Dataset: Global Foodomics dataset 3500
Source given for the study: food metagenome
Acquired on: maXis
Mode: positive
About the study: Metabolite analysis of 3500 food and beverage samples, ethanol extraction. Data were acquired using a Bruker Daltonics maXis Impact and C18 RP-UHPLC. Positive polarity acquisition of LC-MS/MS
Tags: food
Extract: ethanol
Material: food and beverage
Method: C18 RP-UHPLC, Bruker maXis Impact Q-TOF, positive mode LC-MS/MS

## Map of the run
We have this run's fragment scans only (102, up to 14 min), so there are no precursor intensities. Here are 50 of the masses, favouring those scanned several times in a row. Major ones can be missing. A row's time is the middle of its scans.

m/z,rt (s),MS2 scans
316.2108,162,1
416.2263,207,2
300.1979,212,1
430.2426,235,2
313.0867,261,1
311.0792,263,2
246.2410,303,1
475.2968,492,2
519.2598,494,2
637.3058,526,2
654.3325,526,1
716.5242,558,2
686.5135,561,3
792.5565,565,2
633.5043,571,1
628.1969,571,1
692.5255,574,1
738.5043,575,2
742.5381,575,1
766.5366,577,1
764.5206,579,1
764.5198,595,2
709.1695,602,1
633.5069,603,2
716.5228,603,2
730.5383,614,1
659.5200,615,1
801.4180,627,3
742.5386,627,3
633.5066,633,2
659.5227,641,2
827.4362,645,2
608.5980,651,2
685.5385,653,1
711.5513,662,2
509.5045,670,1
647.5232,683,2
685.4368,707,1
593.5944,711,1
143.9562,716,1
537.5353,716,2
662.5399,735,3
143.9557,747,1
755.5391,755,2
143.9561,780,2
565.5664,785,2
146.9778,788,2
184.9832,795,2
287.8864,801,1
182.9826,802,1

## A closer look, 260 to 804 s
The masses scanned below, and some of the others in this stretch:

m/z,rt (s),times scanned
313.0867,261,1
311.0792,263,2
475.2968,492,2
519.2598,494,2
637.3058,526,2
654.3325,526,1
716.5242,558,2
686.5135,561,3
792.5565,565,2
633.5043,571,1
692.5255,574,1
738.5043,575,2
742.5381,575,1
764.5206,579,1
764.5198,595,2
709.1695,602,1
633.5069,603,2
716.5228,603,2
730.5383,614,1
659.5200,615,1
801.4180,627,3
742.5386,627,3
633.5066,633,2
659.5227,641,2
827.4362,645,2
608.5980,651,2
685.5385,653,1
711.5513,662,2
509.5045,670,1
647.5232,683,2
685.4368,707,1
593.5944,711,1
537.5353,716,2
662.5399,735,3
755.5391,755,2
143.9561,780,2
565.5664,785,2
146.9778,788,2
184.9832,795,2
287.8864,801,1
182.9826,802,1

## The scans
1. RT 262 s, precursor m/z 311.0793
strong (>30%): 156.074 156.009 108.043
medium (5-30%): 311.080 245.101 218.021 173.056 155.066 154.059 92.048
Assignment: Ion formula C12H15N4O4S+; adduct and structure open. A better scan would help confirm this.

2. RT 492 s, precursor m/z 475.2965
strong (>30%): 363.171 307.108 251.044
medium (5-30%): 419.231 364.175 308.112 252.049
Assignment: Likely formula C28H43O4P ([M+H]+, ion C28H44O4P+). A better scan would help confirm this. Estimated probability 0.82.
Chance of each structure for C28H43O4P [M+H]+: bis(2,4-ditert-butylphenyl) hydrogen phosphate, CC(C)(C)c1ccc(OP(=O)(O)Oc2ccc(C(C)(C)C)cc2C(C)(C)C)c(C(C)(C)C)c1 (36%) | bis(2,6-ditert-butylphenyl) hydrogen phosphate, CC(C)(C)c1cccc(C(C)(C)C)c1OP(=O)(O)Oc1c(C(C)(C)C)cccc1C(C)(C)C (5%) | bis(4-tert-butylphenyl) 2-ethylhexyl phosphate, CCCCC(CC)COP(=O)(Oc1ccc(C(C)(C)C)cc1)Oc1ccc(C(C)(C)C)cc1 (3%) | CC(C)(C)CC(C)(C)c1ccc(OP(=O)(O)Oc2ccc(C(C)(C)CC(C)(C)C)cc2)cc1 (3%) | none of these (53%)
Peak formulas, by exact mass: 307.108: C16H20O4P+ | 363.171: C20H28O4P+

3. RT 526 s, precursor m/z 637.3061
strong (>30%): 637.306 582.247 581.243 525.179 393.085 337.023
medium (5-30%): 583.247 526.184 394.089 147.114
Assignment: Tentative composition C33H51O8P2+. Estimated probability 0.58.
Chance of each structure for C33H50O8P2 [M+H]+: CC(C)(C)c1ccc(OP2(=O)OCC3(CO2)COP(=O)(Oc2ccc(C(C)(C)C)cc2C(C)(C)C)OC3)c(C(C)(C)C)c1 (47%) | none of these (53%)
Peak formulas, by exact mass: 337.023: C11H15O8P2+ | 393.085: C15H23O8P2+ | 525.179: C25H35O8P2+ | 581.243: C29H43O8P2+ (loss of C4H8) | 637.306: precursor

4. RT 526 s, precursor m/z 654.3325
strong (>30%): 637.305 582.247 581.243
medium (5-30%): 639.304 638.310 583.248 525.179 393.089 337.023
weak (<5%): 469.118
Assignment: Tentative composition C33H54NO8P2+. This spectrum alone may not be enough to confirm it. Estimated probability 0.67.
Chance of each structure for C33H50O8P2 [M+NH4]+: CC(C)(C)c1ccc(OP2(=O)OCC3(CO2)COP(=O)(Oc2ccc(C(C)(C)C)cc2C(C)(C)C)OC3)c(C(C)(C)C)c1 (34%) | none of these (66%)
Peak formulas, by exact mass: 337.023: C11H15O8P2+ | 393.089: C18H21NO5P2+• | 469.118: C21H27O8P2+ | 525.179: C25H35O8P2+ | 581.243: C29H43O8P2+ (loss of C4H11N) | 637.305: C33H51O8P2+ (loss of NH3)

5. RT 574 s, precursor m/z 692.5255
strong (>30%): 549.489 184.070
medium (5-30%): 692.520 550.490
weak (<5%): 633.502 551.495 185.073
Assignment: Ion formula C37H75NO8P+; adduct and structure open.

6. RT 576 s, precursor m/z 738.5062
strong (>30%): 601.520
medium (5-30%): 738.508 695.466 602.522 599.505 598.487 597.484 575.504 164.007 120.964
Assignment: Likely formula C39H74NO8P ([M+Na]+, ion C39H74NNaO8P+). Estimated probability 0.85.
Peak formulas, by exact mass: 164.007: C2H8NNaO4P+ | 597.484: C37H66NaO4+ | 695.466: C37H69NaO8P+ (loss of C2H5N) | 738.508: precursor

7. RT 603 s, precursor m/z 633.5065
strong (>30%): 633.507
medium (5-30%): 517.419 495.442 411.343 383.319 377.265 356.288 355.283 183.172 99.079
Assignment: Tentative composition C37H70NaO6+.
Peak formulas, by exact mass: 377.265: C21H38NaO4+ | 411.343: C23H48NaO4+ | 495.442: C31H59O4+ | 517.419: C31H58NaO4+ | 633.507: precursor

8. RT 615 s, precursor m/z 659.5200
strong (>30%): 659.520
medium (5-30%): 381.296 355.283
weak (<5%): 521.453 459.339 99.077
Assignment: Likely formula C39H72O6 ([M+Na]+, ion C39H72NaO6+). A better scan would help confirm this. Estimated probability 0.74.
Peak formulas, by exact mass: 381.296: C21H42NaO4+ | 521.453: C31H62NaO4+ | 659.520: precursor

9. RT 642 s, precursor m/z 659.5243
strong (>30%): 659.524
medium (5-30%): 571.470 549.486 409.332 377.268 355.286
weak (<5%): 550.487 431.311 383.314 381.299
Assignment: Tentative composition C39H72NaO6+.
Peak formulas, by exact mass: 355.286: C21H39O4+ | 409.332: C25H45O4+ | 431.311: C25H44NaO4+ | 659.524: precursor

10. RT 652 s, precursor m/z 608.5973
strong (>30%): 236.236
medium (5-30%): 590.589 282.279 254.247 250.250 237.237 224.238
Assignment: A weak lead: Cer 39:1;O2, C39H77NO3, [M+H]+. Estimated probability 0.66.
Peak formulas, by exact mass: 224.238: C15H30N+ | 236.236: C16H30N+ | 254.247: C16H32NO+ | 282.279: C18H36NO+ | 590.589: C39H76NO2+ (loss of H2O)

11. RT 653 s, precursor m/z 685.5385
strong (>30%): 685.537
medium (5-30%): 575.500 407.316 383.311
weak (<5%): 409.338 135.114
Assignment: Tentative composition C41H74NaO6+.
Peak formulas, by exact mass: 383.311: C21H44NaO4+ | 407.316: C25H43O4+ | 685.537: precursor

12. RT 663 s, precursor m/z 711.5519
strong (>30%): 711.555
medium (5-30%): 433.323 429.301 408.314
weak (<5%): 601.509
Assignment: Ion formula C43H76NaO6+; adduct and structure open. A better scan would help confirm this.

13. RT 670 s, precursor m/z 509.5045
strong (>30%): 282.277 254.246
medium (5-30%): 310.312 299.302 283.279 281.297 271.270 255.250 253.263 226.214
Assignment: Ion formula C32H65N2O2+; adduct and structure open. A better scan would help confirm this.

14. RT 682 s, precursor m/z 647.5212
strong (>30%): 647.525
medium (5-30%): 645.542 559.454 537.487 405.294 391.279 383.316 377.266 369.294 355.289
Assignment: Tentative composition C38H72NaO6+. A better scan would help confirm this.

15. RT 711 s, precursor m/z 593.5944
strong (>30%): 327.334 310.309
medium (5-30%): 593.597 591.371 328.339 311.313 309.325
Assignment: Tentative composition C38H77N2O2+. A better scan would help confirm this. Estimated probability 0.57.
Chance of each structure for C38H76N2O2 [M+H]+: CCCCCCCCCCCCCCCCCC(=O)NCCNC(=O)CCCCCCCCCCCCCCCCC (39%) | none of these (61%)
Peak formulas, by exact mass: 309.325: C20H41N2+ | 310.309: C20H40NO+ | 593.597: precursor

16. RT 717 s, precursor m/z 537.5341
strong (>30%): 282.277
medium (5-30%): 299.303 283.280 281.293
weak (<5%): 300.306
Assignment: Tentative composition C34H69N2O2+. A better scan would help confirm this.

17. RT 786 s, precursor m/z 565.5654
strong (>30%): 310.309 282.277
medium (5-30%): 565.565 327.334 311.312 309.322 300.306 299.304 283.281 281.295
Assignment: Ion formula C36H73N2O2+; adduct and structure open. A better scan would help confirm this.

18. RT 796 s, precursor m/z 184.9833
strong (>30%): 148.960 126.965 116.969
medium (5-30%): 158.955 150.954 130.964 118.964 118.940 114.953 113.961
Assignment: Reads as inorganic or metal-containing ion. Estimated probability 0.80.

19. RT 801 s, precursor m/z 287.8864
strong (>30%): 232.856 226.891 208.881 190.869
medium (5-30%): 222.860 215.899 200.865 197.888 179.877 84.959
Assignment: Reads as inorganic or metal-containing ion. Estimated probability 0.80.

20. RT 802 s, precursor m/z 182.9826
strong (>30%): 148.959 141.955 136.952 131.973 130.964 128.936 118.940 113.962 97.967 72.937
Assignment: Reads as inorganic or metal-containing ion. Estimated probability 0.80.

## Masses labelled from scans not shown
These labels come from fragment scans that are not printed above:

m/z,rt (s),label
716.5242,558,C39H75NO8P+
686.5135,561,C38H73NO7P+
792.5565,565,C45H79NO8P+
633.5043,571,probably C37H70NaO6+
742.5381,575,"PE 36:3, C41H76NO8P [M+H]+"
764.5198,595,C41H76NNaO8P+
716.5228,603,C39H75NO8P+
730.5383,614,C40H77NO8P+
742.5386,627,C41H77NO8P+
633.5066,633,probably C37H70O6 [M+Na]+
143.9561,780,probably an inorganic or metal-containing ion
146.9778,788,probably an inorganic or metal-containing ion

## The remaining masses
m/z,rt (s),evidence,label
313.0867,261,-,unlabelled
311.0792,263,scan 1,probably C12H15N4O4S+
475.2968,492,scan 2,probably C28H43O4P [M+H]+
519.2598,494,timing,probably [M+2Na-H]+ of the molecule that gives 475.2968 (C28H43O4P)
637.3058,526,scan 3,tentatively C33H51O8P2+
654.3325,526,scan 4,tentatively C33H54NO8P2+
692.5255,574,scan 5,probably C37H75NO8P+
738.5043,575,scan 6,probably C39H74NO8P [M+Na]+
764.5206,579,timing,probably [M+Na]+ of the molecule that gives 742.5381 (PE 36:3)
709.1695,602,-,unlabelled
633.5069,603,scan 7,tentatively C37H70NaO6+
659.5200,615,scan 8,probably C39H72O6 [M+Na]+
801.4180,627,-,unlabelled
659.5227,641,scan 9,tentatively C39H72NaO6+
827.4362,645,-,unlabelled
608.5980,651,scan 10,"tentatively Cer 39:1;O2, C39H77NO3 [M+H]+"
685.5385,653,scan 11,tentatively C41H74NaO6+
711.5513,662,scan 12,probably C43H76NaO6+
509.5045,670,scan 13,probably C32H65N2O2+
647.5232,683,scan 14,tentatively C38H72NaO6+
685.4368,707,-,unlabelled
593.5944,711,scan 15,tentatively C38H77N2O2+
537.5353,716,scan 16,tentatively C34H69N2O2+
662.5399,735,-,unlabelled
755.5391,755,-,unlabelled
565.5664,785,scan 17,probably C36H73N2O2+
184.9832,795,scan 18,probably an inorganic or metal-containing ion
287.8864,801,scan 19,probably an inorganic or metal-containing ion
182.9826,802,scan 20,probably an inorganic or metal-containing ion

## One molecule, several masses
- At 492 s, 2 masses probably come from one molecule, C28H43O4P: 475.2968 [M+H]+ and 519.2598 [M+2Na-H]+.
- At 575 s, 2 masses probably come from one molecule, PE 36:3 (C41H76NO8P): 742.5381 [M+H]+ and 764.5206 [M+Na]+.